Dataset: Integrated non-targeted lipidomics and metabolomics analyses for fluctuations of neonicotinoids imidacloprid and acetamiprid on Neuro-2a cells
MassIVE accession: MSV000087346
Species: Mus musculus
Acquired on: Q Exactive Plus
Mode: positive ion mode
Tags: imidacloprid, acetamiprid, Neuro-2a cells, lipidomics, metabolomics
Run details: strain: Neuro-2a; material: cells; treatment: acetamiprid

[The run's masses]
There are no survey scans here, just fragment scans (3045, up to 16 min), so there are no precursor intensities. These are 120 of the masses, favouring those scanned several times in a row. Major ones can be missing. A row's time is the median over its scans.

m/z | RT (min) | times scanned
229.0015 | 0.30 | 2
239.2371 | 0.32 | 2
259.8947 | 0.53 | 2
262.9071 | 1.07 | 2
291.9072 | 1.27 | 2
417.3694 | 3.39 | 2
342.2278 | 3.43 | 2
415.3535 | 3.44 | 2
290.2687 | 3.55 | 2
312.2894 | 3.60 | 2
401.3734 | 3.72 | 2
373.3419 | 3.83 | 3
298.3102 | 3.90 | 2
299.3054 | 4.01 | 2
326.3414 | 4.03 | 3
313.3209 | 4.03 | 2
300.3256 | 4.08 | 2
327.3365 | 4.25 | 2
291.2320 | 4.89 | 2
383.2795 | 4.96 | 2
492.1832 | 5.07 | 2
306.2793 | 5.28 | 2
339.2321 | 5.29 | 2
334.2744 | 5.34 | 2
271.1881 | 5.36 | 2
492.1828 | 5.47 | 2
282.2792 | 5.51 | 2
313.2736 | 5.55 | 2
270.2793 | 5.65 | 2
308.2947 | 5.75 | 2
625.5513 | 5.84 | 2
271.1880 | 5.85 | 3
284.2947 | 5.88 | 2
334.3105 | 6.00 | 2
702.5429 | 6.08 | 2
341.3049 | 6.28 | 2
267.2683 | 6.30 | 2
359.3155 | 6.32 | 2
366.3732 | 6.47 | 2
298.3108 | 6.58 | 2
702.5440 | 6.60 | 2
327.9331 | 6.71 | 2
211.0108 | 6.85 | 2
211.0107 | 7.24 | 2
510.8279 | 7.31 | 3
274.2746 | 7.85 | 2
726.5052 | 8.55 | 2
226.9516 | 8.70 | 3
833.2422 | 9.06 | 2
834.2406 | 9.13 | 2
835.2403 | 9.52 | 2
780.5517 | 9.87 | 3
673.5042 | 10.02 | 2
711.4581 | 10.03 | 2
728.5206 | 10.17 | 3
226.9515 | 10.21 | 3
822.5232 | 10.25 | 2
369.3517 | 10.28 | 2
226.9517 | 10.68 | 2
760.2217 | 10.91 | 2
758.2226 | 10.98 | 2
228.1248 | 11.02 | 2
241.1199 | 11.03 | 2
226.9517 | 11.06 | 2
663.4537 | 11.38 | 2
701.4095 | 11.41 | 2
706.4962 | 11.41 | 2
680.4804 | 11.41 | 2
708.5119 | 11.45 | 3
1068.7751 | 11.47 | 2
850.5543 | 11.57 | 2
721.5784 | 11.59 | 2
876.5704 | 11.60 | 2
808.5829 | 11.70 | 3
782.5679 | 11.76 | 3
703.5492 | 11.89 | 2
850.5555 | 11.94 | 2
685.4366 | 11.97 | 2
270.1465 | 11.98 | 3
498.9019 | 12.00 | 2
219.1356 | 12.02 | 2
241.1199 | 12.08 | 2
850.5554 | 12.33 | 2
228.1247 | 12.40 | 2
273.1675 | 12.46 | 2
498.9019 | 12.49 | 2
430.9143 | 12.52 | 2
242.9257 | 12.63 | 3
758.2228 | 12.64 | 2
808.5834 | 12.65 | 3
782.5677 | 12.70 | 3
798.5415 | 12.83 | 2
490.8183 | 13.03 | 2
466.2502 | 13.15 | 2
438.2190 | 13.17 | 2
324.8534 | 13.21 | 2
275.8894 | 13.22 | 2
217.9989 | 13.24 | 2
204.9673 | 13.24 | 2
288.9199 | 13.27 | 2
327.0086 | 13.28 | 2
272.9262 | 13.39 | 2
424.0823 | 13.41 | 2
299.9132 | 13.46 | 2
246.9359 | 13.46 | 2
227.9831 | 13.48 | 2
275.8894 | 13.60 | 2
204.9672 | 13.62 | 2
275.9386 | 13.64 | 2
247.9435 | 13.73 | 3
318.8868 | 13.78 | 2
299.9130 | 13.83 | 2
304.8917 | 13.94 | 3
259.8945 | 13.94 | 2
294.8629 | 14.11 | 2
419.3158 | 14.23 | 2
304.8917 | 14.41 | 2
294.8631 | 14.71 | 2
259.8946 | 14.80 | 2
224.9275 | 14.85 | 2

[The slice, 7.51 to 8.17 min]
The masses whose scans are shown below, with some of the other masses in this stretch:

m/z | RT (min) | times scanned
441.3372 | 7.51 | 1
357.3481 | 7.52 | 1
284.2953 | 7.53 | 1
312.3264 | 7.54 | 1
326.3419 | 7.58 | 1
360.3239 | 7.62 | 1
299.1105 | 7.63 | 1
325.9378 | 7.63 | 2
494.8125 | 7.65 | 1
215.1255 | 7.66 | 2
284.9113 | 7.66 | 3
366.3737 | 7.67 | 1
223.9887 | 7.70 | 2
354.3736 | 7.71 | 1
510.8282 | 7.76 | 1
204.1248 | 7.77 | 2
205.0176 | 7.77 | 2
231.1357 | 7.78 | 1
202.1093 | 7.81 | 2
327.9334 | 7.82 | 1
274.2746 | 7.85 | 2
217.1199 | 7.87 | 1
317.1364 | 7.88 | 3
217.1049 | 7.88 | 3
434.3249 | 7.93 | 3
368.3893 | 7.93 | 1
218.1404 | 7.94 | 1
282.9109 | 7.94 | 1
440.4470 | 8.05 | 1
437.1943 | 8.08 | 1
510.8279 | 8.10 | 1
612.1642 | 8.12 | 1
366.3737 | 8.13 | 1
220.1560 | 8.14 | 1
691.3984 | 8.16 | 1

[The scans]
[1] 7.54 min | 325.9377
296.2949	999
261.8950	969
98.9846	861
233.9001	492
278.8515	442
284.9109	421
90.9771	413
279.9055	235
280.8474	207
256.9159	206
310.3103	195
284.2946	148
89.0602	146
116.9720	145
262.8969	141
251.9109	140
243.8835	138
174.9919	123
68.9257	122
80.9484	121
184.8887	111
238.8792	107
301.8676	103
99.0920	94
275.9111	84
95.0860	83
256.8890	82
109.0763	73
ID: Likely inorganic or metal-containing ion.

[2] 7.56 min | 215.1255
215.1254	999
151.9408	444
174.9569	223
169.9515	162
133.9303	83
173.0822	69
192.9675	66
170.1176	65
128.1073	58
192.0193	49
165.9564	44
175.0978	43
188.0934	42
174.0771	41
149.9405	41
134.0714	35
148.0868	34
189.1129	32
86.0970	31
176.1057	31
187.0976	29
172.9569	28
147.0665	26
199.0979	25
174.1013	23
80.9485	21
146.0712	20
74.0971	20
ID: Low-mass fragments fit 148.0868 C8H10N3+, 134.0714 C7H8N3+, 86.0970 C5H12N+.

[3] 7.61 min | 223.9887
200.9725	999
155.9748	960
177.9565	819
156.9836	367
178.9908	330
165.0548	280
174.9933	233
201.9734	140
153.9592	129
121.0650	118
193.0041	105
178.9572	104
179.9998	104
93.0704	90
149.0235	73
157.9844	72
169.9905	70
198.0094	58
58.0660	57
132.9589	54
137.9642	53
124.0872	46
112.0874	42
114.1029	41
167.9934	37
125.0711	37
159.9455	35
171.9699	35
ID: Likely inorganic or metal-containing ion.

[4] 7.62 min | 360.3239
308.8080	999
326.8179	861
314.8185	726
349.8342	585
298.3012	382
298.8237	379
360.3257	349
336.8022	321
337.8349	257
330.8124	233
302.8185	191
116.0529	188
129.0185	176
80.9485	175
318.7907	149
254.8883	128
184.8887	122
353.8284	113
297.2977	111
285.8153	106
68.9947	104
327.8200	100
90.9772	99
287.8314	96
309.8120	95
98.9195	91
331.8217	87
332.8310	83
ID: Best ion formula, uncertain: C22H43NNaO+. May be an in-source fragment. Much of the strong signal is not assigned to this ion.

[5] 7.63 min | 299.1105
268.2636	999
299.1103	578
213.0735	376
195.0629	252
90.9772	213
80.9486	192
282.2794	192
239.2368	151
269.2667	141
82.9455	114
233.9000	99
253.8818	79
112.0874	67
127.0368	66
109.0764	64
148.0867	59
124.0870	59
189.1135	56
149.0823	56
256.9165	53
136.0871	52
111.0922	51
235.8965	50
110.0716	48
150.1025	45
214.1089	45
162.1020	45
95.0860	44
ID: C12H20NaO7+; most likely C12H20O7 as [M+Na]+. No structure assigned.

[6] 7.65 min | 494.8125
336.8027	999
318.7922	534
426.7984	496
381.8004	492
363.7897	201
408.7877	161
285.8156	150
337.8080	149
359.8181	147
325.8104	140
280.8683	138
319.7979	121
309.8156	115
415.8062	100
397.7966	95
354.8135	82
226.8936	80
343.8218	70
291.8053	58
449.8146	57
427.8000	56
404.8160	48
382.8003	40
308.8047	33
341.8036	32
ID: Likely inorganic or metal-containing ion.

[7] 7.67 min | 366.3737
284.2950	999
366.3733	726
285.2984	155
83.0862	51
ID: Tentatively N-cyclohexyloctadecanamide, CCCCCCCCCCCCCCCCCC(=O)NC1CCCCC1 or a related isomer (C24H47NO, [M+H]+).
Assigned peaks: 83.0862 C6H11+; 284.2950 C18H38NO+; 366.3733 C24H48NO+ precursor

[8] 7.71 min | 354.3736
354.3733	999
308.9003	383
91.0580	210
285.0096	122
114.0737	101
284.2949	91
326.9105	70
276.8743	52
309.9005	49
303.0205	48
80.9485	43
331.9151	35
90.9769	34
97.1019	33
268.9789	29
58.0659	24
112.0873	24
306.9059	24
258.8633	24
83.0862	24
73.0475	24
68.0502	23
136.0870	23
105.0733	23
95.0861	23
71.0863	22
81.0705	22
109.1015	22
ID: Low-mass fragments fit 136.0870 C7H10N3+, 112.0873 C5H10N3+, 109.1015 C8H13+, 97.1019 C7H13+, 95.0861 C7H11+, 83.0862 C6H11+, 81.0705 C6H9+, 71.0863 C5H11+, 68.0502 C4H6N+, 58.0659 C3H8N+.

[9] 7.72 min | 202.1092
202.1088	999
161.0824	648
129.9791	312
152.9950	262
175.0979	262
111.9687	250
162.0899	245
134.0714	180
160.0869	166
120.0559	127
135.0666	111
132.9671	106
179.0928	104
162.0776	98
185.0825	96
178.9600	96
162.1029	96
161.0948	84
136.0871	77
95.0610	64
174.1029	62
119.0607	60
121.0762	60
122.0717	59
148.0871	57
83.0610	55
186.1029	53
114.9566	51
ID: Best ion formula, uncertain: C10H12N5+. This spectrum alone may not be enough to confirm it.
Assigned peaks: 83.0610 C4H7N2+; 95.0610 C5H7N2+; 119.0607 C7H7N2+; 120.0559 C6H6N3+; 121.0762 C7H9N2+; 122.0717 C6H8N3+; 134.0714 C7H8N3+; 135.0666 C6H7N4+; 136.0871 C7H10N3+; 148.0871 C8H10N3+; 160.0869 C9H10N3+; 161.0824 C8H9N4+; 161.0948 C9H11N3+•; 162.0776 C7H8N5+; 162.0899 C8H10N4+•; 162.1029 C9H12N3+; 175.0979 C9H11N4+; 185.0825 C10H9N4+; 202.1088 C10H12N5+ precursor

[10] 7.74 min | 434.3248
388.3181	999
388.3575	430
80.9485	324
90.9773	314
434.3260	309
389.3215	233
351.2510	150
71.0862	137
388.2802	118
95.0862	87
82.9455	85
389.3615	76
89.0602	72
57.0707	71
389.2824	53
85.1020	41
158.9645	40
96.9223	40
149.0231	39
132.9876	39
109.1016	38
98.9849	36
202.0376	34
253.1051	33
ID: Low-mass fragments fit 95.0862 C7H11+, 89.0602 C4H9O2+, 71.0862 C5H11+, 57.0707 C4H9+.

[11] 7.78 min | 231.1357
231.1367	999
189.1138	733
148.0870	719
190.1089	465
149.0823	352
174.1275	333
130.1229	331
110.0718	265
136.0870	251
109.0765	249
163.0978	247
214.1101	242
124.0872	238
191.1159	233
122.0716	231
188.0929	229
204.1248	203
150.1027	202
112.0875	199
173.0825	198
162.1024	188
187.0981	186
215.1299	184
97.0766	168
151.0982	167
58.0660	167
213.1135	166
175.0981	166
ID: Ranked ion formulas (unconfirmed): C11H15N6+, score 0.51. Assuming C11H15N6+: assigned ions: 214.1101 C11H12N5+, 204.1248 C10H14N5+, 190.1089 C9H12N5+, 189.1138 C10H13N4+, 188.0929 C9H10N5+, 187.0981 C10H11N4+, 175.0981 C9H11N4+, 173.0825 C9H9N4+, 163.0978 C8H11N4+, 162.1024 C9H12N3+, 151.0982 C7H11N4+, 150.1027 C8H12N3+, 149.0823 C7H9N4+, 148.0870 C8H10N3+, 136.0870 C7H10N3+, 124.0872 C6H10N3+, 122.0716 C6H8N3+, 112.0875 C5H10N3+, 110.0718 C5H8N3+, 109.0765 C6H9N2+, 97.0766 C5H9N2+, 58.0660 C3H8N+. Mass differences fit NH3 to 214.1101, HCN to 204.1248.

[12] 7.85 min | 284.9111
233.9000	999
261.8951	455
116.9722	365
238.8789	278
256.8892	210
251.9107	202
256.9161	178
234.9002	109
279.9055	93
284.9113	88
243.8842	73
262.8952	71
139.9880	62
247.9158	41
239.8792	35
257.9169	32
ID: Likely inorganic or metal-containing ion.

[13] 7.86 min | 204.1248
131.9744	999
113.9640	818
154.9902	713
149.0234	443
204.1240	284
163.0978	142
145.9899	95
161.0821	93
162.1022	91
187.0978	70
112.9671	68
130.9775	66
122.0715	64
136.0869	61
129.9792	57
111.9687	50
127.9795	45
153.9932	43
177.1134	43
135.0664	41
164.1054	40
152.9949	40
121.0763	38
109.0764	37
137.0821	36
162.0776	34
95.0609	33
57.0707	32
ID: Best ion formula, uncertain: C10H14N5+. This spectrum alone may not be enough to confirm it. Much of the strong signal is not assigned to this ion.

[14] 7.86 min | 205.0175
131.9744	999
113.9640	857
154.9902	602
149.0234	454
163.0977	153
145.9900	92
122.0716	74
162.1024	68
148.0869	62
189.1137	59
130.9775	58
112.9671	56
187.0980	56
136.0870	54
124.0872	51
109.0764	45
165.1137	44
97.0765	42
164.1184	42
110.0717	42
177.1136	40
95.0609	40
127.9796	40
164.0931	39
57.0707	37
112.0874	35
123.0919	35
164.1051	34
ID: Reads as iron adduct ion (FeC7H9N4+).

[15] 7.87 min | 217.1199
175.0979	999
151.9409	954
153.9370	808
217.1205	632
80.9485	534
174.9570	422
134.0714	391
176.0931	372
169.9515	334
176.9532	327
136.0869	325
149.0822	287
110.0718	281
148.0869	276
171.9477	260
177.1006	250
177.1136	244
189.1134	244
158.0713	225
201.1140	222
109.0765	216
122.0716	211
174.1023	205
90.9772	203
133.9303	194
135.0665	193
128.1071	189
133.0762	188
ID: Best ion formula, uncertain: C10H13N6+. This spectrum alone may not be enough to confirm it.
Assigned peaks: 109.0765 C6H9N2+; 110.0718 C5H8N3+; 122.0716 C6H8N3+; 133.0762 C8H9N2+; 134.0714 C7H8N3+; 135.0665 C6H7N4+; 136.0869 C7H10N3+; 148.0869 C8H10N3+; 149.0822 C7H9N4+; 158.0713 C9H8N3+; 175.0979 C9H11N4+; 176.0931 C8H10N5+; 177.1006 C8H11N5+•; 217.1205 C10H13N6+ precursor

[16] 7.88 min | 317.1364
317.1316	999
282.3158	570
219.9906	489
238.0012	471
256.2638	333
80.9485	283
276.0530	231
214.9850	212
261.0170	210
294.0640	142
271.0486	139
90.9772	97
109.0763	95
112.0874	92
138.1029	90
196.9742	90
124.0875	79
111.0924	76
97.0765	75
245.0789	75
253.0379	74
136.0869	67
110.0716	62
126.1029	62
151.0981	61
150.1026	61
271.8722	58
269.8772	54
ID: Low-mass fragments fit 151.0981 C7H11N4+, 150.1026 C8H12N3+, 138.1029 C7H12N3+, 136.0869 C7H10N3+, 126.1029 C6H12N3+, 124.0875 C6H10N3+, 112.0874 C5H10N3+, 111.0924 C6H11N2+, 110.0716 C5H8N3+, 109.0763 C6H9N2+, 97.0765 C5H9N2+.

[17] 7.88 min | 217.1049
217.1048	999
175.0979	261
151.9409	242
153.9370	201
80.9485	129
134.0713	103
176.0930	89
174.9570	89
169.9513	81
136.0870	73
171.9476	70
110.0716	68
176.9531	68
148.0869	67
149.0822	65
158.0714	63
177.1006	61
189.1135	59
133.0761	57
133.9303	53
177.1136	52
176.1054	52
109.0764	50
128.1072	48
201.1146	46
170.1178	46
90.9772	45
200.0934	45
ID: Low-mass fragments fit 148.0869 C8H10N3+, 136.0870 C7H10N3+, 134.0713 C7H8N3+, 133.0761 C8H9N2+, 110.0716 C5H8N3+, 109.0764 C6H9N2+.

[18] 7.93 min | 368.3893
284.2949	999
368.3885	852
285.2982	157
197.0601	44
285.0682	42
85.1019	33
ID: C24H50NO+; most likely C24H49NO as [M+H]+. No structure assigned.
Assigned peaks: 284.2949 C18H38NO+; 368.3885 C24H50NO+ precursor
Candidates for C24H49NO [M+H]+, with the chance of each: N-hexyloctadecanamide, CCCCCCCCCCCCCCCCCC(=O)NCCCCCC (0.10); other (0.90)

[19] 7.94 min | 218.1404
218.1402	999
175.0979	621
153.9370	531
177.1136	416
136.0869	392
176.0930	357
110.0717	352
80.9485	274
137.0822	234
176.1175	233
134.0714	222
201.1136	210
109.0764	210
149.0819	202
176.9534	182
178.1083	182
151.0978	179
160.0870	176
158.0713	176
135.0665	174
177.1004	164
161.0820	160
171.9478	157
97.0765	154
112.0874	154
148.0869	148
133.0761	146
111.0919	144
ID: Best ion formula, uncertain: C11H16N5+.
Assigned peaks: 97.0765 C5H9N2+; 109.0764 C6H9N2+; 110.0717 C5H8N3+; 111.0919 C6H11N2+; 112.0874 C5H10N3+; 133.0761 C8H9N2+; 134.0714 C7H8N3+; 135.0665 C6H7N4+; 136.0869 C7H10N3+; 137.0822 C6H9N4+; 148.0869 C8H10N3+; 149.0819 C7H9N4+; 151.0978 C7H11N4+; 158.0713 C9H8N3+; 160.0870 C9H10N3+; 161.0820 C8H9N4+; 175.0979 C9H11N4+; 176.0930 C8H10N5+; 201.1136 C11H13N4+; 218.1402 C11H16N5+ precursor

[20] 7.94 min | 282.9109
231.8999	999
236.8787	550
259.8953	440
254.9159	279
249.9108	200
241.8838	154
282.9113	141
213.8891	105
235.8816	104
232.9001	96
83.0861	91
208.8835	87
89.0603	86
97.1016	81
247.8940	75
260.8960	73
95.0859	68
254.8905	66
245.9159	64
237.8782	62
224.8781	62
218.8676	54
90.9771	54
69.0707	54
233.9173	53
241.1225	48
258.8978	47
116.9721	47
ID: Likely inorganic or metal-containing ion.

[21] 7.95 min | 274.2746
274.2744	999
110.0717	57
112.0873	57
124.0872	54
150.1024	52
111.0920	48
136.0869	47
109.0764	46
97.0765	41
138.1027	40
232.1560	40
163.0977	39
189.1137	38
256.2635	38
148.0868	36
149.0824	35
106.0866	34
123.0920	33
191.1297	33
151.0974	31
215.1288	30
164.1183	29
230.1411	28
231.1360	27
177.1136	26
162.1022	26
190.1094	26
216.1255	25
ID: Best ion formula, uncertain: C16H36NO2+.

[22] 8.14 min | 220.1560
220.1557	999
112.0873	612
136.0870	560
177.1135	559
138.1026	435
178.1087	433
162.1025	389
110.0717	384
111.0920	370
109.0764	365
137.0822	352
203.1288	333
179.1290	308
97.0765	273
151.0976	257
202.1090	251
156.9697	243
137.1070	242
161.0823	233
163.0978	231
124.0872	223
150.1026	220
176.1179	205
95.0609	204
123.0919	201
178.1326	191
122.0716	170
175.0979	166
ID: Best ion formula, uncertain: C11H18N5+.
Assigned peaks: 95.0609 C5H7N2+; 97.0765 C5H9N2+; 109.0764 C6H9N2+; 110.0717 C5H8N3+; 111.0920 C6H11N2+; 112.0873 C5H10N3+; 122.0716 C6H8N3+; 123.0919 C7H11N2+; 124.0872 C6H10N3+; 136.0870 C7H10N3+; 137.0822 C6H9N4+; 137.1070 C8H13N2+; 138.1026 C7H12N3+; 150.1026 C8H12N3+; 151.0976 C7H11N4+; 161.0823 C8H9N4+; 162.1025 C9H12N3+; 163.0978 C8H11N4+; 175.0979 C9H11N4+; 176.1179 C10H14N3+; 178.1087 C8H12N5+; 179.1290 C9H15N4+; 203.1288 C11H15N4+; 220.1557 C11H18N5+ precursor

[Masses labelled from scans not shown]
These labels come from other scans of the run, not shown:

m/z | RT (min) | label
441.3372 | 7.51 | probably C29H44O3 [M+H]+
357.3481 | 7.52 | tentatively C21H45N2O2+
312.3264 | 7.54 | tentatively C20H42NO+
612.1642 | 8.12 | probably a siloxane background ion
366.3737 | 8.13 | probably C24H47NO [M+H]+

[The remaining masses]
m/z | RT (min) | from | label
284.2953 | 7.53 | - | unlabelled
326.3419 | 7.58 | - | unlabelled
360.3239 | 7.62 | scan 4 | tentatively C22H43NNaO+ (the spectrum may be mixed)
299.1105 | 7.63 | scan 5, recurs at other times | probably C12H20O7 [M+Na]+ (perhaps background, or a peak's tail)
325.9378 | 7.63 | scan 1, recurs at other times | probably an inorganic or metal-containing ion (perhaps background, or a peak's tail)
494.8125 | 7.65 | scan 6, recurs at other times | probably an inorganic or metal-containing ion (perhaps background, or a peak's tail)
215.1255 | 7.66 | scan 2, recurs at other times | unlabelled (perhaps background, or a peak's tail)
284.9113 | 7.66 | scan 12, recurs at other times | probably an inorganic or metal-containing ion (perhaps background, or a peak's tail)
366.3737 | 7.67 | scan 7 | tentatively N-cyclohexyloctadecanamide or an isomer, C24H47NO [M+H]+, usually a lab contaminant
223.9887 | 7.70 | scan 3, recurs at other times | probably an inorganic or metal-containing ion (perhaps background, or a peak's tail)
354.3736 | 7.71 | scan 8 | unlabelled
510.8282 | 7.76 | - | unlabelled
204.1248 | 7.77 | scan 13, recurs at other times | tentatively C10H14N5+ (the spectrum may be mixed) (perhaps background, or a peak's tail)
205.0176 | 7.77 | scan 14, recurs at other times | probably an iron adduct ion (perhaps background, or a peak's tail)
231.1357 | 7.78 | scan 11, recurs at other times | unlabelled (perhaps background, or a peak's tail)
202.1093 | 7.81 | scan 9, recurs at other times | tentatively C10H12N5+ (perhaps background, or a peak's tail)
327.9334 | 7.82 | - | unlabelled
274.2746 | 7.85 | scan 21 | tentatively C16H36NO2+
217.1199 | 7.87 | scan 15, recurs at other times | tentatively C10H13N6+ (perhaps background, or a peak's tail)
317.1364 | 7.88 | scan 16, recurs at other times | unlabelled (perhaps background, or a peak's tail)
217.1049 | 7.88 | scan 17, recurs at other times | unlabelled (perhaps background, or a peak's tail)
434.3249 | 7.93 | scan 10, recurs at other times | unlabelled (perhaps background, or a peak's tail)
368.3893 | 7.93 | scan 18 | probably C24H49NO [M+H]+
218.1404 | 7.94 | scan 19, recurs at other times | tentatively C11H16N5+ (perhaps background, or a peak's tail)
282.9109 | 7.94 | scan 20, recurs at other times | probably an inorganic or metal-containing ion (perhaps background, or a peak's tail)
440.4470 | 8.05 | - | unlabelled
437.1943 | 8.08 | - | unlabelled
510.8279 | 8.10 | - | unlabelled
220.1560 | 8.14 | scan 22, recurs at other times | tentatively C11H18N5+ (perhaps background, or a peak's tail)
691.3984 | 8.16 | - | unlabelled